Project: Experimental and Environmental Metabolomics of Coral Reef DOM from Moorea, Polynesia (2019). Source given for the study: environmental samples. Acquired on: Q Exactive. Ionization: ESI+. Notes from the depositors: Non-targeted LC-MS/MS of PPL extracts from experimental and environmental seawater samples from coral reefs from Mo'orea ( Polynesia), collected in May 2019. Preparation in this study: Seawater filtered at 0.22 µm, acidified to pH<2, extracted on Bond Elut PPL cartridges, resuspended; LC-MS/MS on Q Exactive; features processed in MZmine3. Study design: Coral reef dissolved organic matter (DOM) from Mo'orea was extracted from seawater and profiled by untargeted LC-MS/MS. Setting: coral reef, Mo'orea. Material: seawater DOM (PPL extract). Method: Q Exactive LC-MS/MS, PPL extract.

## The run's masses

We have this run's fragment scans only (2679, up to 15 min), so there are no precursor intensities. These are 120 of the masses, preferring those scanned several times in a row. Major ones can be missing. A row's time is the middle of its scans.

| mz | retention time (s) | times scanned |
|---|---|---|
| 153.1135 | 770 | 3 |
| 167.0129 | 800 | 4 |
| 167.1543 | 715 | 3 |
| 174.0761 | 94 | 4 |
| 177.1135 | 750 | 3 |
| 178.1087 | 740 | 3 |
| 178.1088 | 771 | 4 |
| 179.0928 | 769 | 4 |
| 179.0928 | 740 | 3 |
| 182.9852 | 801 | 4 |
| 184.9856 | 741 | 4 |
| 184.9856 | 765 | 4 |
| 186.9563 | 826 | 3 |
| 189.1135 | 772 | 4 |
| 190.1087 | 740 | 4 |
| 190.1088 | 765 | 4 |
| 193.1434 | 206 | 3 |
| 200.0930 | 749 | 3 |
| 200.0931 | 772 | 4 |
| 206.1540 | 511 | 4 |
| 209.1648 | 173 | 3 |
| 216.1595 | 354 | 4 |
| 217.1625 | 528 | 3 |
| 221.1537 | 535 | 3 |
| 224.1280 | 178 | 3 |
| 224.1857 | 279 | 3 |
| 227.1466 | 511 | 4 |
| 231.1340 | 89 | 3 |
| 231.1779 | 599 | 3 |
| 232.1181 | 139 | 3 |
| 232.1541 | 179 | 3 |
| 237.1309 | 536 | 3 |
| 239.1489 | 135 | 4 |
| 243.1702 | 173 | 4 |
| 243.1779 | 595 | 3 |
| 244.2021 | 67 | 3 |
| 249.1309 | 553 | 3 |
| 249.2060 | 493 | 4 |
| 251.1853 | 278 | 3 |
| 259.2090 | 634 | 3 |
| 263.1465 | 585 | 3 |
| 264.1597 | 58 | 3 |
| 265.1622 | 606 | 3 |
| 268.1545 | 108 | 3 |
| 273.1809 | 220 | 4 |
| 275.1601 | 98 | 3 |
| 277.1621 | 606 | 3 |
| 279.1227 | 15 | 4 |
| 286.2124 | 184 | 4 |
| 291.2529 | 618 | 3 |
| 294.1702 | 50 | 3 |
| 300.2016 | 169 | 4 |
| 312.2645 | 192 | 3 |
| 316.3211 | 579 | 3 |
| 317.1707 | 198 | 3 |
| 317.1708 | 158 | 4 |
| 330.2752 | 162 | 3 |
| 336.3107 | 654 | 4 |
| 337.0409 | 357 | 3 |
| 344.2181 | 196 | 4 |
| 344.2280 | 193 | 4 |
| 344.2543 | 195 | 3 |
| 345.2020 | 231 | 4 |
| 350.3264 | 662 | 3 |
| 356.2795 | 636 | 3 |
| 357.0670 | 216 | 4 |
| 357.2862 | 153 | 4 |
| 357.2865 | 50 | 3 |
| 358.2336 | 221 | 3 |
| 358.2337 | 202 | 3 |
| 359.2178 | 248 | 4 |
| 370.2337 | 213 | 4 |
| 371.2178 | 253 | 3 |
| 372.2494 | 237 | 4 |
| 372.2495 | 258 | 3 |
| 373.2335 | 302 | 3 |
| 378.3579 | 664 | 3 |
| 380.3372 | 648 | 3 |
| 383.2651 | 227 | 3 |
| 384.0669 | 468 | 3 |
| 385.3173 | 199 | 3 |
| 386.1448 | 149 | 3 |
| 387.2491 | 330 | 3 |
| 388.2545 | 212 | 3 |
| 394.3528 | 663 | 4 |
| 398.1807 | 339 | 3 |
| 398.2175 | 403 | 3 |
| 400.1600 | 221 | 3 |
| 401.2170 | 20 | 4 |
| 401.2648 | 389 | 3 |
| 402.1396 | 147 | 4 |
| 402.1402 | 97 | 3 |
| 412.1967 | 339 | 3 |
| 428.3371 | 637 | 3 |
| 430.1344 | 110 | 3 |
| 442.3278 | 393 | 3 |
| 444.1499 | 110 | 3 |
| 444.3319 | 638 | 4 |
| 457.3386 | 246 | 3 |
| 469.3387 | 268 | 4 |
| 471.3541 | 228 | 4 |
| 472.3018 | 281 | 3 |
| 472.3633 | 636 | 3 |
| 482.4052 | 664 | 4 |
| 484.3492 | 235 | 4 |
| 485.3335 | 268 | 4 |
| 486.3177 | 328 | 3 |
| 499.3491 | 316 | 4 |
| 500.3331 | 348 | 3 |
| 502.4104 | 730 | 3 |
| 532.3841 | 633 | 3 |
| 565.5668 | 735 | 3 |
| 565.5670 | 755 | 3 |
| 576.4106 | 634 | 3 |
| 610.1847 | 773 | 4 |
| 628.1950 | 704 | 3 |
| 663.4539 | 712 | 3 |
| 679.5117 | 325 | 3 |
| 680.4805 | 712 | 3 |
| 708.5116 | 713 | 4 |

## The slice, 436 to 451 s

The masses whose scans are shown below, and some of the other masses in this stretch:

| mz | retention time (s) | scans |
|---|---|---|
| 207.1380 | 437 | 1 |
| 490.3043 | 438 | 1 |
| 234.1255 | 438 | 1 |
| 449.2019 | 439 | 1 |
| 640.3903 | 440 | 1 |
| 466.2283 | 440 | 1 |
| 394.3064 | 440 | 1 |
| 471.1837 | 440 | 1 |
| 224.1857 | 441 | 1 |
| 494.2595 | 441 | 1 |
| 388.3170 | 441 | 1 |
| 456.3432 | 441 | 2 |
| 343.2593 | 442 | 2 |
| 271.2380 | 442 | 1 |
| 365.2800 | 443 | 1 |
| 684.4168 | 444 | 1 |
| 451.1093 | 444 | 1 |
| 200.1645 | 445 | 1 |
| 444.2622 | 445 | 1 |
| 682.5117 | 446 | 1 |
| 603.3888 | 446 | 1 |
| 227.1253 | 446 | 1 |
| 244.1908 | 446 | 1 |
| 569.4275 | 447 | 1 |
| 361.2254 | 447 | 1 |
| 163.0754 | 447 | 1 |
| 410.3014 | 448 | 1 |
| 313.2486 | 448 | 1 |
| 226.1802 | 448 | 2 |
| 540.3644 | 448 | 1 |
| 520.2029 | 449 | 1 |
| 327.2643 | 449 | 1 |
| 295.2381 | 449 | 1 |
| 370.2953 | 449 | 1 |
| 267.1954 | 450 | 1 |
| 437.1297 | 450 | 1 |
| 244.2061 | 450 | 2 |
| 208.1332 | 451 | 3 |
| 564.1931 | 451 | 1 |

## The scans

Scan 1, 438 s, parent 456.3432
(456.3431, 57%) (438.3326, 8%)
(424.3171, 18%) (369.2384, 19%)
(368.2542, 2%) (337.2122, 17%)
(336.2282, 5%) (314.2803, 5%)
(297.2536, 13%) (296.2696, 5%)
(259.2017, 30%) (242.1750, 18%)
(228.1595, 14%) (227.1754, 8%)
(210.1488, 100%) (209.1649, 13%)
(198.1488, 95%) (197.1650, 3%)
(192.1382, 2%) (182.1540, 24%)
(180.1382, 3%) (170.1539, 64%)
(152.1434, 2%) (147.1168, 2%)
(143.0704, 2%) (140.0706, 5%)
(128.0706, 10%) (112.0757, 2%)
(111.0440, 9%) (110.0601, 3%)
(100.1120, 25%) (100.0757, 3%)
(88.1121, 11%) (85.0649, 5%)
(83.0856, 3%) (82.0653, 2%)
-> Likely formula C24H45N3O5 ([M+H]+, ion C24H46N3O5+).
Peak assignments:
  456.3431 C24H46N3O5+ (precursor)
  438.3326 C24H44N3O4+ loss of H2O
  424.3171 C23H42N3O4+ loss of CH4O
  369.2384 C19H33N2O5+ loss of C5H13N
  314.2803 C17H36N3O2+ loss of C7H10O3
  297.2536 C17H33N2O2+ loss of C7H13NO3
  296.2696 C17H34N3O+ loss of C7H12O4
  259.2017 C13H27N2O3+ loss of C11H19NO2
  242.1750 C13H24NO3+
  228.1595 C12H22NO3+
  227.1754 C12H23N2O2+
  210.1488 C12H20NO2+
  209.1649 C12H21N2O+
  198.1488 C11H20NO2+
  182.1540 C11H20NO+
  170.1539 C10H20NO+
  140.0706 C7H10NO2+
  128.0706 C6H10NO2+
  111.0440 C6H7O2+
  100.1120 C6H14N+
  88.1121 C5H14N+
  85.0649 C5H9O+

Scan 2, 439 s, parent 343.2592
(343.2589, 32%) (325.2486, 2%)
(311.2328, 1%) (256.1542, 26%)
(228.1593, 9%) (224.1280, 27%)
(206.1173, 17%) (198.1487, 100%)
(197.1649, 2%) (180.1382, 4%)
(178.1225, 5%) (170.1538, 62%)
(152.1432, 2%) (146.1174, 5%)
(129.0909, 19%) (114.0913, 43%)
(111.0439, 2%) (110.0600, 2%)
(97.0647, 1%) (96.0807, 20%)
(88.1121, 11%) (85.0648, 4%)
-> The ion is C18H35N2O4+.
Peak assignments:
  343.2589 C18H35N2O4+ (precursor)
  256.1542 C13H22NO4+ loss of C5H13N
  228.1593 C12H22NO3+ loss of C6H13NO
  198.1487 C11H20NO2+ loss of C7H15NO2
  180.1382 C11H18NO+ loss of C7H17NO3
  178.1225 C11H16NO+
  170.1538 C10H20NO+ loss of C8H15NO3
  146.1174 C7H16NO2+ loss of C11H19NO2
  129.0909 C7H13O2+
  114.0913 C6H12NO+
  96.0807 C6H10N+
  88.1121 C5H14N+
  85.0648 C5H9O+

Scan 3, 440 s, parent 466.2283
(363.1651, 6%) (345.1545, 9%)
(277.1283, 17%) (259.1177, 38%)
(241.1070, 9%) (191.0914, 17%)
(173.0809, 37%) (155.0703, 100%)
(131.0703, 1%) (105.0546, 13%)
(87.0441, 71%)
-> Likely CC(O)CC(=O)OC(C)CC(=O)OC(C)CC(=O)OC(C)CC(=O)OC(C)CC(=O)O (C20H32O11, [M+NH4]+). Likely class: Carboxylic acids and derivatives.
Peak assignments:
  363.1651 C16H27O9+ loss of C4H9NO2
  345.1545 C16H25O8+ loss of C4H11NO3
  277.1283 C12H21O7+ loss of C8H15NO4
  259.1177 C12H19O6+
  241.1070 C12H17O5+
  191.0914 C8H15O5+
  173.0809 C8H13O4+
  155.0703 C8H11O3+
  105.0546 C4H9O3+
  87.0441 C4H7O2+
Structure candidates for C20H32O11 [M+NH4]+, most likely first:
  CC(O)CC(=O)OC(C)CC(=O)OC(C)CC(=O)OC(C)CC(=O)OC(C)CC(=O)O: 74%
  something else: 26%

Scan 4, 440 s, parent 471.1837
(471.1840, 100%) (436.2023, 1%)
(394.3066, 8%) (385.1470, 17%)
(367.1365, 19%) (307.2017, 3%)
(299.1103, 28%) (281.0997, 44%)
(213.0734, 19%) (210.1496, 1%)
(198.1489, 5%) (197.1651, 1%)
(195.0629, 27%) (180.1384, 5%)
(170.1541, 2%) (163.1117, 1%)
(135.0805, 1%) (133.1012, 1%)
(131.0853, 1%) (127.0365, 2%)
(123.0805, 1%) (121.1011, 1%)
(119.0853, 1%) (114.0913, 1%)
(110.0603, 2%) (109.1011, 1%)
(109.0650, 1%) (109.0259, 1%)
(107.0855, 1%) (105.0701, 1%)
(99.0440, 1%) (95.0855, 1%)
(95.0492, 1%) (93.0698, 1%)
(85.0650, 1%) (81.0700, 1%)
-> Comes out with scan 3, and together they fit one molecule, C20H32O11, as [M+NH4]+ there and [M+Na]+ here. Likely CC(O)CC(=O)OC(C)CC(=O)OC(C)CC(=O)OC(C)CC(=O)OC(C)CC(=O)O (C20H32O11, [M+Na]+). Likely class: Carboxylic acids and derivatives.
Peak assignments:
  471.1840 C20H32NaO11+ (precursor)
  385.1470 C16H26NaO9+ loss of C4H6O2
  367.1365 C16H24NaO8+ loss of C4H8O3
  299.1103 C12H20NaO7+ loss of C8H12O4
  281.0997 C12H18NaO6+ loss of C8H14O5
  213.0734 C8H14NaO5+
  195.0629 C8H12NaO4+
Structure candidates for C20H32O11 [M+Na]+, most likely first:
  CC(O)CC(=O)OC(C)CC(=O)OC(C)CC(=O)OC(C)CC(=O)OC(C)CC(=O)O: 77%
  something else: 23%

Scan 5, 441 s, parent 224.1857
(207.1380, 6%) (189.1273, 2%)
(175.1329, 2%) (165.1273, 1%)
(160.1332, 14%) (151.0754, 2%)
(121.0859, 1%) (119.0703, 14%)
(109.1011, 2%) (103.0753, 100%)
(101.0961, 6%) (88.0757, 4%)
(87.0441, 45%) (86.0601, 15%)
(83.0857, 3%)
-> Likely formula C10H22O4 ([M+NH4]+, ion C10H26NO4+).
Peak assignments:
  160.1332 C8H18NO2+
  119.0703 C5H11O3+
  103.0753 C5H11O2+
  101.0961 C6H13O+
  87.0441 C4H7O2+
Structure candidates for C10H22O4 [M+NH4]+, most likely first:
  1-[2-(2,2-dimethoxyethoxy)ethoxy]butane, CCCCOCCOCC(OC)OC: 19%
  something else: 81%

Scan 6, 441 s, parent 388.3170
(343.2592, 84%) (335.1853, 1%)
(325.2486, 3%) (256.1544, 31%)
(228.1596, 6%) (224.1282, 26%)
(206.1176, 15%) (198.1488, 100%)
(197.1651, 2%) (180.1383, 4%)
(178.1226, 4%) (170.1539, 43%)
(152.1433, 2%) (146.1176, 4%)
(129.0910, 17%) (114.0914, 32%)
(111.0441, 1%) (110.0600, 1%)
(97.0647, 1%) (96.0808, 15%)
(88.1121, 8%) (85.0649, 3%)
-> Tentative composition C20H42N3O4+.
Peak assignments:
  343.2592 C18H35N2O4+ loss of C2H7N
  228.1596 C12H22NO3+ loss of C8H20N2O
  206.1176 C12H16NO2+
  198.1488 C11H20NO2+ loss of C9H22N2O2
  180.1383 C11H18NO+
  170.1539 C10H20NO+
  146.1176 C7H16NO2+
  129.0910 C7H13O2+
  114.0914 C6H12NO+
  96.0808 C6H10N+
  88.1121 C5H14N+

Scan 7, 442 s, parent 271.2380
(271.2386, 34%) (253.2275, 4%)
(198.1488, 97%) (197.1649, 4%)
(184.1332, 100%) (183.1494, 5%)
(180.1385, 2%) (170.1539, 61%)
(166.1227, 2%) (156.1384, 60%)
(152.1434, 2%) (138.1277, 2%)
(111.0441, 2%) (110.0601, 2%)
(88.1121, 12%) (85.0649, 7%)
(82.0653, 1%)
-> Likely formula C15H30N2O2 ([M+H]+, ion C15H31N2O2+).
Peak assignments:
  271.2386 C15H31N2O2+ (precursor)
  253.2275 C15H29N2O+ loss of H2O
  198.1488 C11H20NO2+ loss of C4H11N
  197.1649 C11H21N2O+ loss of C4H10O
  184.1332 C10H18NO2+ loss of C5H13N
  183.1494 C10H19N2O+ loss of C5H12O
  170.1539 C10H20NO+ loss of C5H11NO
  156.1384 C9H18NO+ loss of C6H13NO
  88.1121 C5H14N+ loss of C10H17NO2
  85.0649 C5H9O+ loss of C10H22N2O
Structure candidates for C15H30N2O2 [M+H]+, most likely first:
  CCCCCNC(=O)CCCCC(=O)NCCCC (in silico): 15%
  something else: 85%

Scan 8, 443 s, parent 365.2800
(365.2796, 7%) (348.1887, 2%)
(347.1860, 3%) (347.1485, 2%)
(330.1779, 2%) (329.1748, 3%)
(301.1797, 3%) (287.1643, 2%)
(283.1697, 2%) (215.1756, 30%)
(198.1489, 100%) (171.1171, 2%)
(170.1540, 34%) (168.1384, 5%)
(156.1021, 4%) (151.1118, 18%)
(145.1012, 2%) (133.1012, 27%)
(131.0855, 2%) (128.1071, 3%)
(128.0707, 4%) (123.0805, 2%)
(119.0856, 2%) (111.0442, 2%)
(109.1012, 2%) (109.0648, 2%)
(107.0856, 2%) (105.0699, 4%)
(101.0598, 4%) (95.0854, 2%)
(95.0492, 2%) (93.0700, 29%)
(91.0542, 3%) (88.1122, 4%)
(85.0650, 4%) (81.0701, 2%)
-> Likely formula C21H36N2O3 ([M+H]+, ion C21H37N2O3+).
Peak assignments:
  365.2796 C21H37N2O3+ (precursor)
  215.1756 C11H23N2O2+ loss of C10H14O
  198.1489 C11H20NO2+ loss of C10H17NO
  170.1540 C10H20NO+ loss of C11H17NO2
  168.1384 C10H18NO+ loss of C11H19NO2
  156.1021 C8H14NO2+
  151.1118 C10H15O+
  133.1012 C10H13+
  93.0700 C7H9+
  88.1122 C5H14N+

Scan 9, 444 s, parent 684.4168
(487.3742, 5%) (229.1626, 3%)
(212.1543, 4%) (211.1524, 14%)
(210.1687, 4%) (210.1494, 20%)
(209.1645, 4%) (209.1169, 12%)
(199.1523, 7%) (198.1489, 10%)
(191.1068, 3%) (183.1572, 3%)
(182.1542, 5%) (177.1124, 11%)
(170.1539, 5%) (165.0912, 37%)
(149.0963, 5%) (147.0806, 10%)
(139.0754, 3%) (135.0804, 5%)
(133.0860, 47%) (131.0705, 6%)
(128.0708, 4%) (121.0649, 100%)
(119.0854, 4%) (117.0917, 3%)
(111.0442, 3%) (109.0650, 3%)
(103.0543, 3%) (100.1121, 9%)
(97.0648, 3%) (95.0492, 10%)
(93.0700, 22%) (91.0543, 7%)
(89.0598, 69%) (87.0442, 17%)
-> The ion is C32H62NO14+. Likely class: Phenol ethers.
Peak assignments:
  210.1494 C12H20NO2+
  209.1169 C12H17O3+
  198.1489 C11H20NO2+
  182.1542 C11H20NO+
  177.1124 C8H17O4+
  170.1539 C10H20NO+
  165.0912 C10H13O2+
  149.0963 C10H13O+
  147.0806 C10H11O+
  135.0804 C9H11O+
  133.0860 C6H13O3+
  131.0705 C6H11O3+
  121.0649 C8H9O+
  95.0492 C6H7O+
  93.0700 C7H9+
  91.0543 C7H7+
  89.0598 C4H9O2+
  87.0442 C4H7O2+

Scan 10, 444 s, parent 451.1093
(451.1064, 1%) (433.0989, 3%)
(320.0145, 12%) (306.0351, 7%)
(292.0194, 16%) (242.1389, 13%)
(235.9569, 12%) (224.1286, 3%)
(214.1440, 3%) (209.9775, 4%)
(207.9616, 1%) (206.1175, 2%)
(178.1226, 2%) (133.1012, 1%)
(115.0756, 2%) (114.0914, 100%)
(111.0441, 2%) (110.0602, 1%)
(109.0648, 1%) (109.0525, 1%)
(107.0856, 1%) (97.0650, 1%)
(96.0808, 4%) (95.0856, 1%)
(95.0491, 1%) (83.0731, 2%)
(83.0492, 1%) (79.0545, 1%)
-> Fragments with one fitting formula: 114.0914 C6H12NO+. Ranked ion formulas (unconfirmed): C21H24ClN2O5S+, score 0.21.

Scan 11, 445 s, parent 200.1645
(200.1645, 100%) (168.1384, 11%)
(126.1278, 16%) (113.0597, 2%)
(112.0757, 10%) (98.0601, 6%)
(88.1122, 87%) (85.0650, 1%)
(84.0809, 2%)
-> The ion is C11H22NO2+.
Peak assignments:
  200.1645 C11H22NO2+ (precursor)
  168.1384 C10H18NO+ loss of CH4O
  126.1278 C8H16N+ loss of C3H6O2
  112.0757 C6H10NO+ loss of C5H12O
  98.0601 C5H8NO+ loss of C6H14O
  88.1122 C5H14N+ loss of C6H8O2

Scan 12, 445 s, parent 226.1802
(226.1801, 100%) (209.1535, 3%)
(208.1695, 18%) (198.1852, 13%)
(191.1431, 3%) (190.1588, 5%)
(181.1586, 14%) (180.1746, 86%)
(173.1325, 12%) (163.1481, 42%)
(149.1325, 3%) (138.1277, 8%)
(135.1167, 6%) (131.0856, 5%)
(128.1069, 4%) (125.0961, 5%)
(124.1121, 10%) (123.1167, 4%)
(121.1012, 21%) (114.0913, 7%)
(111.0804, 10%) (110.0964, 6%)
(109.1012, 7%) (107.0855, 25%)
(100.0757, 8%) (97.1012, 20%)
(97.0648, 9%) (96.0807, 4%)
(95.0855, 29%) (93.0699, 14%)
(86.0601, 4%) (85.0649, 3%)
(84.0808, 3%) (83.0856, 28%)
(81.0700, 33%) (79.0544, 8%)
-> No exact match. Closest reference: Brassylic acid, O=C(O)CCCCCCCCCCCC(=O)O ([M+H-H2O]+ 227.1642), shifted by -0.9840 (+HN -O). That gives C13H24NO2+. Suggests O replaced by NH (such as acid to amide). The formula is firmer than the structure.
Peak assignments:
  226.1801 C13H24NO2+ (precursor)
  209.1535 C13H21O2+ loss of NH3
  208.1695 C13H22NO+ loss of H2O
  191.1431 C13H19O+ loss of H2O + NH3
  190.1588 C13H20N+ loss of 2 H2O
  181.1586 C12H21O+ loss of CH3NO
  180.1746 C12H22N+ loss of CH2O2
  173.1325 C13H17+ loss of 2 H2O + NH3
  163.1481 C12H19+ loss of CH5NO2
  149.1325 C11H17+ loss of C2H7NO2
  138.1277 C9H16N+ loss of C4H8O2
  135.1167 C10H15+ loss of C3H9NO2
  131.0856 C10H11+
  128.1069 C7H14NO+ loss of C6H10O
  125.0961 C8H13O+ loss of C5H11NO
  124.1121 C8H14N+ loss of C5H10O2
  123.1167 C9H15+ loss of C4H9NO2
  121.1012 C9H13+ loss of C4H11NO2
  114.0913 C6H12NO+ loss of C7H12O
  111.0804 C7H11O+ loss of C6H13NO
  110.0964 C7H12N+ loss of C6H12O2
  109.1012 C8H13+ loss of C5H11NO2
  107.0855 C8H11+ loss of C5H13NO2
  100.0757 C5H10NO+ loss of C8H14O
  97.1012 C7H13+ loss of C6H11NO2
  97.0648 C6H9O+ loss of C7H15NO
  96.0807 C6H10N+ loss of C7H14O2
  95.0855 C7H11+ loss of C6H13NO2
  93.0699 C7H9+ loss of C6H15NO2
  85.0649 C5H9O+ loss of C8H15NO
  84.0808 C5H10N+ loss of C8H14O2
  83.0856 C6H11+ loss of C7H13NO2
  81.0700 C6H9+ loss of C7H15NO2
  79.0544 C6H7+ loss of C7H17NO2

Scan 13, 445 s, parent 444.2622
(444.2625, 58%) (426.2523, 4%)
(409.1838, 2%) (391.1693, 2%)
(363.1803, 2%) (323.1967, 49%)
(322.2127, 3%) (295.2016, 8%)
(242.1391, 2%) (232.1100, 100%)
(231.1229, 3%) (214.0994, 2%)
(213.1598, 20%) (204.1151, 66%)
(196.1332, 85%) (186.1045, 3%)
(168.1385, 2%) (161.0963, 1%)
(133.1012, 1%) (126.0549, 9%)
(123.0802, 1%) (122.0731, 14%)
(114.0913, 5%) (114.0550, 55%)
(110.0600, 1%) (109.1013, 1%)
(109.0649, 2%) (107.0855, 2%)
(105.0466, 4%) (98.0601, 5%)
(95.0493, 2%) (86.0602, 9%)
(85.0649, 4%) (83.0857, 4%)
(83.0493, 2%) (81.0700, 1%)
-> Fragments with one fitting formula: 126.0549 C6H8NO2+, 114.0913 C6H12NO+, 114.0550 C5H8NO2+, 98.0601 C5H8NO+, 86.0602 C4H8NO+. Ranked ion formulas (unconfirmed): C22H39ClN3O4+, score 0.16.

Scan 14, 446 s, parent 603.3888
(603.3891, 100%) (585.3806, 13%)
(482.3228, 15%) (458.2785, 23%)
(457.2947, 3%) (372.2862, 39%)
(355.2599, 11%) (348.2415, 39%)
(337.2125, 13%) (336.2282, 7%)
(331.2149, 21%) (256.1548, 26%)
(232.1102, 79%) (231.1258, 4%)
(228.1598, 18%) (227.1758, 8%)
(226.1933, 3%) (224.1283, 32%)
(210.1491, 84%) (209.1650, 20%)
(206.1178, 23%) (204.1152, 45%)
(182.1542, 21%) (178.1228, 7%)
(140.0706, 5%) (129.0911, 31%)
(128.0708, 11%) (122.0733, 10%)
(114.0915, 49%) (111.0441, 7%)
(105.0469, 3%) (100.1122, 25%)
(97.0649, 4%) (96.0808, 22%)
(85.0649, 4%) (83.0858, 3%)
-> Fragments with one fitting formula: 140.0706 C7H10NO2+, 129.0911 C7H13O2+, 128.0708 C6H10NO2+, 114.0915 C6H12NO+, 111.0441 C6H7O2+, 100.1122 C6H14N+, 96.0808 C6H10N+.

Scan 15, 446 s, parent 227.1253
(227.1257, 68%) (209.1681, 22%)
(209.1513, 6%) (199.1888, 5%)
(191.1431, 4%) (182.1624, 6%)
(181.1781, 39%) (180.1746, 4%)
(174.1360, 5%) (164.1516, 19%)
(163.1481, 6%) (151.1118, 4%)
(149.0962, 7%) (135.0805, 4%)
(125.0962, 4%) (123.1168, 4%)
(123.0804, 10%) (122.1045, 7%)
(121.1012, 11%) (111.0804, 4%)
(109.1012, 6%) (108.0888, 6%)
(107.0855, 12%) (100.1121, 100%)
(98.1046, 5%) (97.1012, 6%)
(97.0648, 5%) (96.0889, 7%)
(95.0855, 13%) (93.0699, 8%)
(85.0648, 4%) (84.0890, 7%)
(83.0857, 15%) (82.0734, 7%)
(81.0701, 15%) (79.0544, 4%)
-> Tentative composition C10H20NaO4+. This scan alone may not settle the call.

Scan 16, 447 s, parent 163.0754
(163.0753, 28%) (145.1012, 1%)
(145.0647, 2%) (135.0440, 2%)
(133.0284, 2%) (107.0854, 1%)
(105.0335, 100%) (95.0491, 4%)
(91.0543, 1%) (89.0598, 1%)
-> The ion is C10H11O2+. This scan alone may not settle the call.
Peak assignments:
  163.0753 C10H11O2+ (precursor)
  105.0335 C7H5O+ loss of C3H6O
  95.0491 C6H7O+ loss of C4H4O

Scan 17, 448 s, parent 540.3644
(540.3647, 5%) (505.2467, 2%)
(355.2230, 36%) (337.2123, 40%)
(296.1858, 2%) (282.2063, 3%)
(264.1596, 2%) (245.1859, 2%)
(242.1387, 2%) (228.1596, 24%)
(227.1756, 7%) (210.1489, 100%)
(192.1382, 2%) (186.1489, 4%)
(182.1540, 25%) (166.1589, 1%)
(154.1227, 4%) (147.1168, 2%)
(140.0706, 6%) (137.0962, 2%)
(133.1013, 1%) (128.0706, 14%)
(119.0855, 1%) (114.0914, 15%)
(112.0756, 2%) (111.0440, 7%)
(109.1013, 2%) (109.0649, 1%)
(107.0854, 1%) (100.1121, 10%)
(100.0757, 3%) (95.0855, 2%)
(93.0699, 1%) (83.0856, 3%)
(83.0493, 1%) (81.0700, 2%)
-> Tentative composition C28H50N3O7+.
Peak assignments:
  540.3647 C28H50N3O7+ (precursor)
  355.2230 C18H31N2O5+ loss of C10H19NO2
  337.2123 C18H29N2O4+
  228.1596 C12H22NO3+
  227.1756 C12H23N2O2+
  210.1489 C12H20NO2+
  186.1489 C10H20NO2+
  182.1540 C11H20NO+
  154.1227 C9H16NO+
  140.0706 C7H10NO2+
  128.0706 C6H10NO2+
  114.0914 C6H12NO+
  111.0440 C6H7O2+
  100.1121 C6H14N+

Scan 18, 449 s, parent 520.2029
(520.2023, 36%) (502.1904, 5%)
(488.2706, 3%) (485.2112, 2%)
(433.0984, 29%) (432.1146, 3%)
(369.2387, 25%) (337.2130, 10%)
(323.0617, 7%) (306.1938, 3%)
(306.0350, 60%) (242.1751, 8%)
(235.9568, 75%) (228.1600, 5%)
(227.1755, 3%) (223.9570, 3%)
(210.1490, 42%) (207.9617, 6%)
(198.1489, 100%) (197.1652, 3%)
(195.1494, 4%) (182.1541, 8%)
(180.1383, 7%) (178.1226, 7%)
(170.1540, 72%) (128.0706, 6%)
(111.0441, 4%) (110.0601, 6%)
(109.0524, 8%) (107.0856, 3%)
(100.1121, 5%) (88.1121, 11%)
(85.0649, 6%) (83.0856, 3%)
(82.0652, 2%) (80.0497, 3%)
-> Fragments with one fitting formula: 170.1540 C10H20NO+, 128.0706 C6H10NO2+, 110.0601 C6H8NO+, 88.1121 C5H14N+, 85.0649 C5H9O+.

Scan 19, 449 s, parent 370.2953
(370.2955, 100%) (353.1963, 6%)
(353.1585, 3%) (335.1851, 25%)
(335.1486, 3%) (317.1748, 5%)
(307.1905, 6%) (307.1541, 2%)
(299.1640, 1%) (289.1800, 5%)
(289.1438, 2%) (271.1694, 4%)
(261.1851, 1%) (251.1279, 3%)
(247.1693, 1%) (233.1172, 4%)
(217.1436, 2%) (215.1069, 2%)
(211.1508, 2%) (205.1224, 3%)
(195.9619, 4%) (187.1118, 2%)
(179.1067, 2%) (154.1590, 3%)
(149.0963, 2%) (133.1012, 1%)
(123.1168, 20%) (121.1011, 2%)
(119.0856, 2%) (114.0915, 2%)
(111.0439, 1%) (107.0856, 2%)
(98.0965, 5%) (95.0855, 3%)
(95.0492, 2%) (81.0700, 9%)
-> The ion is C21H40NO4+.

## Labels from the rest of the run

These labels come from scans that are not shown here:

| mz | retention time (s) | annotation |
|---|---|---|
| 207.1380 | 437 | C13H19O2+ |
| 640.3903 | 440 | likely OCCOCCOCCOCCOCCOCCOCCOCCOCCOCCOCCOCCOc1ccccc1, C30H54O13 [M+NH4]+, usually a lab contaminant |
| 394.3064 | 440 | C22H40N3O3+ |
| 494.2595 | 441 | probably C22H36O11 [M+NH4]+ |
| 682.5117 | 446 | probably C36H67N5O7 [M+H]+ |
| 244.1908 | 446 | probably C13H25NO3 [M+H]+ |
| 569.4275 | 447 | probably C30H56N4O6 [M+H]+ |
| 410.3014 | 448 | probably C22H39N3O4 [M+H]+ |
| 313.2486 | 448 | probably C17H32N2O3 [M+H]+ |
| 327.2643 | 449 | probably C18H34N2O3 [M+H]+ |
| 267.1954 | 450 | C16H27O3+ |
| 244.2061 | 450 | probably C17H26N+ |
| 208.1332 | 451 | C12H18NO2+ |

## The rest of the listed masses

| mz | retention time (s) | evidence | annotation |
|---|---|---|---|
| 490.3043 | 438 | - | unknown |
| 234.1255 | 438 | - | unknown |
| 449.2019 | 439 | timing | probably [M+H]+ of the molecule that gives 466.2283 (C20H32O11) |
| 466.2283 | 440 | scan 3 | likely CC(O)CC(=O)OC(C)CC(=O)OC(C)CC(=O)OC(C)CC(=O)OC(C)CC(=O)O, C20H32O11 [M+NH4]+ |
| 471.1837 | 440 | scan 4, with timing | probably [M+Na]+ of the molecule that gives 466.2283 (C20H32O11) |
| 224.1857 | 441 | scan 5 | probably C10H22O4 [M+NH4]+ |
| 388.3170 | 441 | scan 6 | tentatively C20H42N3O4+ |
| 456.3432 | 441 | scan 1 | probably C24H45N3O5 [M+H]+ |
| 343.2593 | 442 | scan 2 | C18H35N2O4+ |
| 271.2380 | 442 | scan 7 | probably C15H30N2O2 [M+H]+ |
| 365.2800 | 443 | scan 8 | probably C21H36N2O3 [M+H]+ |
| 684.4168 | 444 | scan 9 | C32H62NO14+, in a PEG-type series, so probably a contaminant |
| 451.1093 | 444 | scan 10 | unknown |
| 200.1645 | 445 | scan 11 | C11H22NO2+ |
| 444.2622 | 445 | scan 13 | unknown |
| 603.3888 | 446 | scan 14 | unknown |
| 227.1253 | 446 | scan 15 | tentatively C10H20NaO4+ |
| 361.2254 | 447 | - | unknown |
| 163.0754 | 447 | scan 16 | probably C10H11O2+ |
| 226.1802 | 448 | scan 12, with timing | probably [M+H-H2O]+ of the molecule that gives 244.1908 (C13H25NO3) |
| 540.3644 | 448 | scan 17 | tentatively C28H50N3O7+ |
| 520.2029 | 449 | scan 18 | unknown |
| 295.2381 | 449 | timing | probably [M+H-H2O]+ of the molecule that gives 313.2486 (C17H32N2O3) |
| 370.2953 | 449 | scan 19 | probably C21H40NO4+ |
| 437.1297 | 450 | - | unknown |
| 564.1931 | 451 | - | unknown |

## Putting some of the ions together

- At 440 s, 3 masses probably come from one molecule, likely CC(O)CC(=O)OC(C)CC(=O)OC(C)CC(=O)OC(C)CC(=O)OC(C)CC(=O)O (C20H32O11): 466.2283 [M+NH4]+, 449.2019 [M+H]+ and 471.1837 [M+Na]+.
- At 446 s, 2 masses probably come from one molecule, C13H25NO3: 244.1908 [M+H]+ and 226.1802 [M+H-H2O]+.
- At 448 s, 2 masses probably come from one molecule, C17H32N2O3: 313.2486 [M+H]+ and 295.2381 [M+H-H2O]+.